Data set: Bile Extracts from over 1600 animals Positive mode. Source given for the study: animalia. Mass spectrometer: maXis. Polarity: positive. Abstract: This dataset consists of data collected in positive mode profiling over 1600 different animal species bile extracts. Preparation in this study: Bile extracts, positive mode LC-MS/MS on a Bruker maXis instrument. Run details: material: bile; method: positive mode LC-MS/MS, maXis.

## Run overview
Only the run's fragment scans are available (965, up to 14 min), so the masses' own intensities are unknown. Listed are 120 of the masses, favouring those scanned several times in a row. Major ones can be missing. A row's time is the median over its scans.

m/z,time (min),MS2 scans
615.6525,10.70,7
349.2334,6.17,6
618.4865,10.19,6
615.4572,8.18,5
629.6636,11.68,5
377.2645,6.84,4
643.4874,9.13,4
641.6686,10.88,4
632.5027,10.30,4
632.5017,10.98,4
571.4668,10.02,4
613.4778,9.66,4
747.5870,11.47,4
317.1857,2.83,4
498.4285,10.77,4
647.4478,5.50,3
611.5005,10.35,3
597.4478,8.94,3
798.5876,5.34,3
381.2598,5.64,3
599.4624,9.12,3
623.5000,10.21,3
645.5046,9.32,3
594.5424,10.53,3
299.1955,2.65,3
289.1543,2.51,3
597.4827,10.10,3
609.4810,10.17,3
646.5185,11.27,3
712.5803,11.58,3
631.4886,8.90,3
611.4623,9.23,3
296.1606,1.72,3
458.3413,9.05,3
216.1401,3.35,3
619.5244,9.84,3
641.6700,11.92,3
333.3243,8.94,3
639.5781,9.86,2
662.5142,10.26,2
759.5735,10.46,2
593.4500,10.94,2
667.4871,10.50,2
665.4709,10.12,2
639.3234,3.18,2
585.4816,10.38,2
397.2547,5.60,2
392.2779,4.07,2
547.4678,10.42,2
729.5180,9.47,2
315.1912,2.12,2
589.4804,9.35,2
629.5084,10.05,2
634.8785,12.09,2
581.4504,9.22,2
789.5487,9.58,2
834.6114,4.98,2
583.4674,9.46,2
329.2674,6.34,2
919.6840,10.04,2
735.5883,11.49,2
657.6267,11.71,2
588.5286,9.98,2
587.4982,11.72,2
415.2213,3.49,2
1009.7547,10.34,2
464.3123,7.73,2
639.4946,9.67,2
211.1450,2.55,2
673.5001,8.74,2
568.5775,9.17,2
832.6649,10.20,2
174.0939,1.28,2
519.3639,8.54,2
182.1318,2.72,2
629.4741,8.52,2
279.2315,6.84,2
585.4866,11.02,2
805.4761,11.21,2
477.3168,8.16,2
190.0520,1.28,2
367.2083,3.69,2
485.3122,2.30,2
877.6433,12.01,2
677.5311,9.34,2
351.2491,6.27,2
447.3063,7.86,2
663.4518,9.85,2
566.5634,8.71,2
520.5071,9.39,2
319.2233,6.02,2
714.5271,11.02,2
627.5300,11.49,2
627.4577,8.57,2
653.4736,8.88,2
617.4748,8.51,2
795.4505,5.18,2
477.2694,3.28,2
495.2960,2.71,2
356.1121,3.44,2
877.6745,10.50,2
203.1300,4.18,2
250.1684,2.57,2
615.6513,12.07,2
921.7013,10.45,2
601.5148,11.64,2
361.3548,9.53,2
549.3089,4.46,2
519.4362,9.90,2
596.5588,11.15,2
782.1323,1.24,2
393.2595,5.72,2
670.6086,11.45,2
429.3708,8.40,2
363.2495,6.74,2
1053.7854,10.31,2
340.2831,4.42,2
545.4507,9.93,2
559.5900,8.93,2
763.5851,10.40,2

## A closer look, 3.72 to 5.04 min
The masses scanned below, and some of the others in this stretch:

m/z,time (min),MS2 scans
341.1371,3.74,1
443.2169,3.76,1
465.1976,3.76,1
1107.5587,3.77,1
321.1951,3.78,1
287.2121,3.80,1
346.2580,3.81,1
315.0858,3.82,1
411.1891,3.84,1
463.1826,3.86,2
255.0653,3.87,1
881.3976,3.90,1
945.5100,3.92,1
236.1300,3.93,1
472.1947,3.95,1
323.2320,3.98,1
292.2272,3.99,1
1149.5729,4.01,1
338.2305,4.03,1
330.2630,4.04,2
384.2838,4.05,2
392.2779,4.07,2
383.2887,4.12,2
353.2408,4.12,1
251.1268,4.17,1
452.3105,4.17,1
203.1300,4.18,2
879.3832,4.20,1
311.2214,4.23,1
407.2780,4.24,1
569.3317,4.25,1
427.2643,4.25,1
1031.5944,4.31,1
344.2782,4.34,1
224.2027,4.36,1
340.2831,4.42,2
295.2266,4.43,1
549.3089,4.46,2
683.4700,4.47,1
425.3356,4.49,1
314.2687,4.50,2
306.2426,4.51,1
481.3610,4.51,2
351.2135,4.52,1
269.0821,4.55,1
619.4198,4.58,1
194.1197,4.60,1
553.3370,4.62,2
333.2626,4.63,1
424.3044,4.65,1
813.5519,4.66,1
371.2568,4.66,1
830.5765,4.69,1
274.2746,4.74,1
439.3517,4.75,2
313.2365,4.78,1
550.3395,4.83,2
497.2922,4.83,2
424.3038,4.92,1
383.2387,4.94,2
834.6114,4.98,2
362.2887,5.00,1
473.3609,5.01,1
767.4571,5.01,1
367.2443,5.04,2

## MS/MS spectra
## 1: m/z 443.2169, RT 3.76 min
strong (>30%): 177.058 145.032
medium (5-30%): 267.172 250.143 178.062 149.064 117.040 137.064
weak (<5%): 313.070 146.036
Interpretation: Assigned product ions: 313.070 C17H13O6+, 250.143 C14H20NO3+. Composition C24H31N2O6+; not identified further. Estimated probability 0.95. Likely class: Cinnamic acids and derivatives.

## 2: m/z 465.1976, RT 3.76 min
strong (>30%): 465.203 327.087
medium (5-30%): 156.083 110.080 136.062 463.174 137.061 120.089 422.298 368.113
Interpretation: Likely formula C24H30N2O6 ([M+Na]+, ion C24H30N2NaO6+). Estimated probability 0.86. Likely class: Cinnamic acids and derivatives. This ion alone may not settle the call.

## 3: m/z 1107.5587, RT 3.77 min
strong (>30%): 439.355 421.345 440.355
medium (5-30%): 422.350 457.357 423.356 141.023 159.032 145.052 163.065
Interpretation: [M+H]+ of C53H86O24; a weak lead is Soyasaponin A2, CC1(C)CC2C3=CCC4C5(C)CCC(OC6OC(C(=O)O)C(O)C(O)C6OC6OC(CO)C(O)C(O)C6O)C(C)(CO)C5CCC4(C)C3(C)CCC2(C)C(OC2OCC(O)C(OC3OC(CO)C(O)C(O)C3O)C2O)C1O or something close to it. Estimated probability 0.53.

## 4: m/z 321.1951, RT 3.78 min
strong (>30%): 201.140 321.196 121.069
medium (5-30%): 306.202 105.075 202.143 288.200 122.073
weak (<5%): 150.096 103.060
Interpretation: Best ion formula, uncertain: C21H25N2O+.

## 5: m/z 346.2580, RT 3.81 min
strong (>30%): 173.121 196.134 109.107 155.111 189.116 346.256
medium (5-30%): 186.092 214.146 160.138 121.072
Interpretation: Best ion formula, uncertain: C18H36NO5+. The call may need more than this one scan. Some main peaks are unassigned, so the spectrum may be mixed.

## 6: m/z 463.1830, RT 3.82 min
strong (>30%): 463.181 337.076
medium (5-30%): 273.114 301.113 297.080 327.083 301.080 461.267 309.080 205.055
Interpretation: Likely Diferuloyl putrescine, COc1cc(C=CC(=O)NCCCCNC(=O)C=Cc2ccc(O)c(OC)c2)ccc1O (C24H28N2O6, [M+Na]+). Estimated probability 0.71. Likely class: Cinnamic acids and derivatives. This ion alone may not settle the call.

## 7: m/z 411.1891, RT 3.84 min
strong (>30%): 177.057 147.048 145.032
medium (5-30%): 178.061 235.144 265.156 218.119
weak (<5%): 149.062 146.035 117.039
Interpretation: Assigned ions: 235.144 C13H19N2O2+, 218.119 C13H16NO2+. Likely COc1cc(C=CC(=O)NCCCCNC(=O)C=Cc2ccc(O)cc2)ccc1O (C23H26N2O5, [M+H]+). Estimated probability 0.71. Likely class: Cinnamic acids and derivatives.
Possible structures for C23H26N2O5 [M+H]+ (probability):
COc1cc(C=CC(=O)NCCCCNC(=O)C=Cc2ccc(O)cc2)ccc1O (0.71)
Coumaroyl feruloylputrescine, COc1cc(C=CC(=O)N(CCCCN)C(=O)C=Cc2ccc(O)cc2)ccc1O (0.04)
other (0.25)

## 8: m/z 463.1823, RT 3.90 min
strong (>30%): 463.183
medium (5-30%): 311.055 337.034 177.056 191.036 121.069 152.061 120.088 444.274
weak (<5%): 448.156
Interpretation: Likely Diferuloyl putrescine, COc1cc(C=CC(=O)NCCCCNC(=O)C=Cc2ccc(O)c(OC)c2)ccc1O (C24H28N2O6, [M+Na]+). Estimated probability 0.75. Likely class: Cinnamic acids and derivatives. This ion alone may not settle the call.

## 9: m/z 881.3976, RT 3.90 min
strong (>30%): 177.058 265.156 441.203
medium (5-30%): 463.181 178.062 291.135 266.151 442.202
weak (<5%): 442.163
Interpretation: Comes out with scan 6, and together they fit one molecule, C24H28N2O6, as [M+Na]+ there and [2M+H]+ here. The ion is then C48H57N4O12+.

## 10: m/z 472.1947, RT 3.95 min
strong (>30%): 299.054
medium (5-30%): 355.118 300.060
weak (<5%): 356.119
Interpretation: Peaks explained: 355.118 C20H19O6+, 299.054 C16H11O6+. Best ion formula, uncertain: C25H30NO8+. Estimated probability 0.62.

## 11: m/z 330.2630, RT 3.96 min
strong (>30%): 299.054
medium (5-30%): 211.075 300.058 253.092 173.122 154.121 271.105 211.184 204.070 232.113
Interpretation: Best ion formula, uncertain: C18H36NO4+. Some main peaks are unassigned, so the spectrum may be mixed.

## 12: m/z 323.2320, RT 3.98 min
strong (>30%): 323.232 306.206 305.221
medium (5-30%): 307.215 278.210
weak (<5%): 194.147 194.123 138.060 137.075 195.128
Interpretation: Neutral losses: NH3 to 306.206, H2O to 305.221, CH3NO to 278.210. Best ion formula, uncertain: C18H31N2O3+. Estimated probability 0.84.

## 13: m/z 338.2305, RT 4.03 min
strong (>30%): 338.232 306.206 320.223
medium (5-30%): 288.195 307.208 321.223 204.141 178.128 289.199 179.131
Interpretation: Neutral losses: H2O to 320.223, CH4O to 306.206. Best ion formula, uncertain: C19H32NO4+. A better scan would help confirm this. Estimated probability 0.78.

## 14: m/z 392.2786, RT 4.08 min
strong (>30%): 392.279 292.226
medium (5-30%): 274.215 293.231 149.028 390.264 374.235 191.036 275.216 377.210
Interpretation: Best ion formula, uncertain: C23H38NO4+. Estimated probability 0.56.

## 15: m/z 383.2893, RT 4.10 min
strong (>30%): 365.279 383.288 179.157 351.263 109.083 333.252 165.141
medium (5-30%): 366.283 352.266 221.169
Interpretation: Neutral losses: H2O to 365.279, CH4O to 351.263. Formula: undetermined. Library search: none.

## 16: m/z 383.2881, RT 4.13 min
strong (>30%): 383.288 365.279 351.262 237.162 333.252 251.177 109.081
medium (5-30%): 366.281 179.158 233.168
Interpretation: Neutral losses: H2O to 365.279, CH4O to 351.262. Candidate ion formulas, none certain: C21H39N2O4+, score 0.88. The first would be C21H38N2O4 as [M+H]+. Under C21H39N2O4+: assigned ions: 365.279 C21H37N2O3+, 351.262 C20H35N2O3+, 333.252 C20H33N2O2+, 237.162 C18H21+. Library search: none.

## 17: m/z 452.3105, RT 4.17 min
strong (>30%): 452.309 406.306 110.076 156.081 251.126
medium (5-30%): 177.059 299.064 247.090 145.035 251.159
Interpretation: Neutral losses: CH2O2 to 406.306. Peaks explained: 406.306 C23H40N3O3+, 251.159 C10H23N2O5+, 251.126 C14H19O4+, 156.081 C11H10N+. Best ion formula, uncertain: C24H42N3O5+. Estimated probability 0.58.
Possible structures for C24H41N3O5 [M+H]+ (probability):
O=C(O)CCCCCCCCCCCCCCCCC(=O)NC(Cc1cnc[nH]1)C(=O)O (in silico) (0.15)
other (0.85)

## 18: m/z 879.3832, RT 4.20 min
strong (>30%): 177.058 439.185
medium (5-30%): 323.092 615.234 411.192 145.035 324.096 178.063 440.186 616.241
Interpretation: Likely formula C48H54N4O12 ([M+H]+, ion C48H55N4O12+). Estimated probability 0.71.

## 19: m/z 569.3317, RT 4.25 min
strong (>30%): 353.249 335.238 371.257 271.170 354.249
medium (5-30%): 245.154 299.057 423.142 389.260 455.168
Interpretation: Likely formula C30H48O10 ([M+H]+, ion C30H49O10+).

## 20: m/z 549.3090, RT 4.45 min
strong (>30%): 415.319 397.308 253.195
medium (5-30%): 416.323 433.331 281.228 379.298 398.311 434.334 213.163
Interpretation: Likely formula C27H48O9S ([M+H]+, ion C27H49O9S+). Estimated probability 0.99. Likely class: Steroids and steroid derivatives.

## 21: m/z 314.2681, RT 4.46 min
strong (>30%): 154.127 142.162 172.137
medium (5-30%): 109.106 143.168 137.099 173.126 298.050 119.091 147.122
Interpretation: Best ion formula, uncertain: C18H36NO3+. Some main peaks are unassigned, so the spectrum may be mixed.

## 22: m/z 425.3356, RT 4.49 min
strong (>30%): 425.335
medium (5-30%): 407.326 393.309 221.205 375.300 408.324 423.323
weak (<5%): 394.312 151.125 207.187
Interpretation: Neutral losses: H2O to 407.326, CH4O to 393.309. Formula: undetermined. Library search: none.

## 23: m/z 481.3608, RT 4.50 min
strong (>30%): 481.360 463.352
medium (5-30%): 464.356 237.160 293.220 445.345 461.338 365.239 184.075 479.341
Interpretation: Neutral losses: H2O to 463.352. Candidate ion formulas, none certain: C27H49N2O5+, score 0.75. The first would be C27H48N2O5 as [M+H]+. Under C27H49N2O5+: fragment formulas: 463.352 C27H47N2O4+, 445.345 C27H45N2O3+, 365.239 C20H33N2O4+, 237.160 C13H21N2O2+, 184.075 C12H10NO+. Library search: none.

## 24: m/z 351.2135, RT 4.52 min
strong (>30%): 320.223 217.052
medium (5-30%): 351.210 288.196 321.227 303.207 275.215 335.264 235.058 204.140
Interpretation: Best ion formula, uncertain: C20H31O5+. This ion alone may not settle the call. Some main peaks are unassigned, so the spectrum may be mixed.

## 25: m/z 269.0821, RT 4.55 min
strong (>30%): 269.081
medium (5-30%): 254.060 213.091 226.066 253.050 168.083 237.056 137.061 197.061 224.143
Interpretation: Neutral losses: CH4O to 237.056. Likely formula C16H12O4 ([M+H]+, ion C16H13O4+).

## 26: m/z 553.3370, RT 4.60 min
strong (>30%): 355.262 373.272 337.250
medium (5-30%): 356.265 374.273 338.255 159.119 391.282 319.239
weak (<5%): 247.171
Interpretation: Assigned product ions: 391.282 C24H39O4+, 373.272 C24H37O3+, 355.262 C24H35O2+. Composition C30H49O9+; not identified further. Estimated probability 0.98.

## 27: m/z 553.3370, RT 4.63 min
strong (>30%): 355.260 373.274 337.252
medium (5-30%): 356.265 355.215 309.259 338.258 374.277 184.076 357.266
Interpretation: Peaks explained: 373.274 C24H37O3+, 355.260 C24H35O2+, 355.215 C19H31O6+, 309.259 C23H33+. Composition C30H49O9+; not identified further. Estimated probability 0.93. Likely class: Steroids and steroid derivatives.
Possible structures for C30H50O10 [M+H-H2O]+ (probability):
CC(CCC(=O)O)C1CCC2C3C(O)CC4CC(OC5OC(CO)C(O)C(O)C5O)CCC4(C)C3CC(O)C12C (0.14)
other (0.86)

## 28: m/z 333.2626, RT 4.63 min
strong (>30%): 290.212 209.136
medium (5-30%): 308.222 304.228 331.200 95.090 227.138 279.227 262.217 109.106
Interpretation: Formula: undetermined. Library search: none.

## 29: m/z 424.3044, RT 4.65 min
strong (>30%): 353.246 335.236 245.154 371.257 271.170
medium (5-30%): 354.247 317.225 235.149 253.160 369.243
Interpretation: [M+NH4]+ of C24H38O5; best candidate, uncertain: 7-Ketodeoxycholic acid, CC(CCC(=O)O)C1CCC2C3C(=O)CC4CC(O)CCC4(C)C3CC(O)C12C. Some main peaks are unassigned, so the spectrum may be mixed.

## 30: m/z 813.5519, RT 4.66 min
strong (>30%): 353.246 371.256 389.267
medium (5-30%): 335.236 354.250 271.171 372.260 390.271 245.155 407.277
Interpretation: Appears at about the same time as scan 29, and together they fit one molecule, C24H38O5, as [M+NH4]+ there and [2M+H]+ here. That would make the ion C48H77O10+.

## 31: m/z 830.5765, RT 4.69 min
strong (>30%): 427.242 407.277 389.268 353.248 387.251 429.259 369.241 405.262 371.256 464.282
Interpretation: Appears at about the same time as scan 29, and the two masses fit one molecule, C24H38O5, as [M+NH4]+ there and [2M+NH4]+ here. So this ion is probably C48H80NO10+.

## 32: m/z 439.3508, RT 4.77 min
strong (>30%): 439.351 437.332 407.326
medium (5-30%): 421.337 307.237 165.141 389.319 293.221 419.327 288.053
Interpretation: Neutral losses: H2O to 421.337, CH4O to 407.326. Candidate ion formulas, none certain: C25H47N2O4+, score 0.86. The first would be C25H46N2O4 as [M+H]+. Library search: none.

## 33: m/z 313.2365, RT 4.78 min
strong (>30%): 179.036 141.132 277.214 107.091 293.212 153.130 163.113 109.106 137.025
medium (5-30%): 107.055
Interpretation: Neutral losses: 2 H2O to 277.214. Best ion formula, uncertain: C18H33O4+.

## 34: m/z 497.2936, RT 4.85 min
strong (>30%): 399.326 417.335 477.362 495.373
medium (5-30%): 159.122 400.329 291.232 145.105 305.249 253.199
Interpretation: 5b-Cyprinol sulfate, CC(CCCC(CO)COS(=O)(=O)O)C1CCC2C3C(O)CC4CC(O)CCC4(C)C3CC(O)C12C or a close isomer (C27H48O8S, [M+H-2H2O]+). Estimated probability 0.93. Likely class: Steroids and steroid derivatives.
Possible structures for C27H48O8S [M+H-2H2O]+ (probability):
5b-Cyprinol sulfate, CC(CCCC(CO)COS(=O)(=O)O)C1CCC2C3C(O)CC4CC(O)CCC4(C)C3CC(O)C12C (0.28)
other (0.72)

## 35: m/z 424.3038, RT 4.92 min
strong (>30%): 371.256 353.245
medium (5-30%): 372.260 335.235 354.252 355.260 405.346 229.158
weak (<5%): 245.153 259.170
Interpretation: Likely 3-Dehydrocholic acid, CC(CCC(=O)O)C1CCC2C3C(O)CC4CC(=O)CCC4(C)C3CC(O)C12C or a close isomer (C24H38O5, [M+NH4]+). Estimated probability 0.86. Likely class: Steroids and steroid derivatives.
Possible structures for C24H38O5 [M+NH4]+ (probability):
3-Dehydrocholic acid, CC(CCC(=O)O)C1CCC2C3C(O)CC4CC(=O)CCC4(C)C3CC(O)C12C (0.38)
other (0.62)

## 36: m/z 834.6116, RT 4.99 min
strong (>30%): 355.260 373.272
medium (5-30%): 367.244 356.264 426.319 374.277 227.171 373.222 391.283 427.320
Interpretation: Best ion formula, uncertain: C48H84NO10+. This ion alone may not settle the call. Estimated probability 0.66.

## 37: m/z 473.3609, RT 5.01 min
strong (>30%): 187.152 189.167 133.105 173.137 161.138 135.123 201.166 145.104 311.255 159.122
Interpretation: Composition C30H49O4+; not identified further. Some main peaks are unassigned, so the spectrum may be mixed.

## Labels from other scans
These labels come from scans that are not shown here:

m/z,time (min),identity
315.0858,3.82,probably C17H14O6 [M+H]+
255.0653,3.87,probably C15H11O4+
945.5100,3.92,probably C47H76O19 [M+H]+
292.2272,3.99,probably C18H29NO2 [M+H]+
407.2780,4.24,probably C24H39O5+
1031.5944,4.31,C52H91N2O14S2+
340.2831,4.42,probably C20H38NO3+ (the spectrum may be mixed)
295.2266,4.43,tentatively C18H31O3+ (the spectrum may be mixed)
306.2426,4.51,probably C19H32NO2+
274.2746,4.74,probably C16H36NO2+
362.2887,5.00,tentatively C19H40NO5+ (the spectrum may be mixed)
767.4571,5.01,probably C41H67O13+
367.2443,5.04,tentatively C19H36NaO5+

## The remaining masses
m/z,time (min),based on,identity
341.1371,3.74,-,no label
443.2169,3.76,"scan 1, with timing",probably [M+H]+ of the molecule that gives 465.1976 (C24H30N2O6)
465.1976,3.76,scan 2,probably C24H30N2O6 [M+Na]+
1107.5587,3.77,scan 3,"tentatively Soyasaponin A2 or an isomer, C53H86O24 [M+H]+"
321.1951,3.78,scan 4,tentatively C21H25N2O+
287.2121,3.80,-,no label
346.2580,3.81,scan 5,tentatively C18H36NO5+ (the spectrum may be mixed)
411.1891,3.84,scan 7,"likely COc1cc(C=CC(=O)NCCCCNC(=O)C=Cc2ccc(O)cc2)ccc1O, C23H26N2O5 [M+H]+"
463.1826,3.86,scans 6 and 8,"likely Diferuloyl putrescine, C24H28N2O6 [M+Na]+"
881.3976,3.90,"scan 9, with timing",probably [2M+H]+ of the molecule that gives 463.1826 (likely Diferuloyl putrescine)
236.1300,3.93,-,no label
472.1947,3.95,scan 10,tentatively C25H30NO8+
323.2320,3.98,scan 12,tentatively C18H31N2O3+
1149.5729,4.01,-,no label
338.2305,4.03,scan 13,tentatively C19H32NO4+
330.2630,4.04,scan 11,tentatively C18H36NO4+ (the spectrum may be mixed)
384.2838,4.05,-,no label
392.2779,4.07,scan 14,tentatively C23H38NO4+
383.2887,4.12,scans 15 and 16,no label
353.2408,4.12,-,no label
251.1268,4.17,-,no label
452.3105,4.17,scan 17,tentatively C24H42N3O5+
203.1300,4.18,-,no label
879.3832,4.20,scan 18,probably C48H54N4O12 [M+H]+
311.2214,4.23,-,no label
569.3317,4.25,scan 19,probably C30H48O10 [M+H]+
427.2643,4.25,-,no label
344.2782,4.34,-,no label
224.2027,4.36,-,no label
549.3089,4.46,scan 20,probably C27H48O9S [M+H]+
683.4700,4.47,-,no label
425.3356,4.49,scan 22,no label
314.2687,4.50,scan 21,tentatively C18H36NO3+ (the spectrum may be mixed)
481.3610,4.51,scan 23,no label
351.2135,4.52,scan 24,tentatively C20H31O5+ (the spectrum may be mixed)
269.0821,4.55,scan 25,probably C16H12O4 [M+H]+
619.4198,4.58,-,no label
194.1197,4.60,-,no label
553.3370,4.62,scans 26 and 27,C30H49O9+
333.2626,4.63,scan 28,no label
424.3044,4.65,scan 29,"tentatively 7-Ketodeoxycholic acid, C24H38O5 [M+NH4]+ (the spectrum may be mixed)"
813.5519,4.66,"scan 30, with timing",probably [2M+H]+ of the molecule that gives 424.3044 (tentatively 7-Ketodeoxycholic acid)
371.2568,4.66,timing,probably [M+H-2H2O]+ of the molecule that gives 424.3044 (tentatively 7-Ketodeoxycholic acid)
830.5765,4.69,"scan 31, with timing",probably [2M+NH4]+ of the molecule that gives 424.3044 (tentatively 7-Ketodeoxycholic acid)
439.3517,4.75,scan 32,no label
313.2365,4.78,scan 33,tentatively C18H33O4+
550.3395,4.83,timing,probably [M+NH4]+ of the molecule that gives 497.2922 (5b-Cyprinol sulfate or an isomer)
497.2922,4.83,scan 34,"5b-Cyprinol sulfate or an isomer, C27H48O8S [M+H-2H2O]+"
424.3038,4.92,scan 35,"likely 3-Dehydrocholic acid or an isomer, C24H38O5 [M+NH4]+"
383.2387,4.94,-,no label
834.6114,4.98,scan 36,tentatively C48H84NO10+
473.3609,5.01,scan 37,probably C30H49O4+ (the spectrum may be mixed)

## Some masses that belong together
- At 3.76 min, 2 masses probably come from one molecule, C24H30N2O6: 465.1976 [M+Na]+ and 443.2169 [M+H]+.
- At 3.86 min, 2 masses probably come from one molecule, likely Diferuloyl putrescine (C24H28N2O6): 463.1826 [M+Na]+ and 881.3976 [2M+H]+.
- At 4.65 min, 4 masses probably come from one molecule, tentatively 7-Ketodeoxycholic acid (C24H38O5): 424.3044 [M+NH4]+, 371.2568 [M+H-2H2O]+, 813.5519 [2M+H]+ and 830.5765 [2M+NH4]+.
- At 4.83 min, 2 masses probably come from one molecule, 5b-Cyprinol sulfate or an isomer (C27H48O8S): 497.2922 [M+H-2H2O]+ and 550.3395 [M+NH4]+.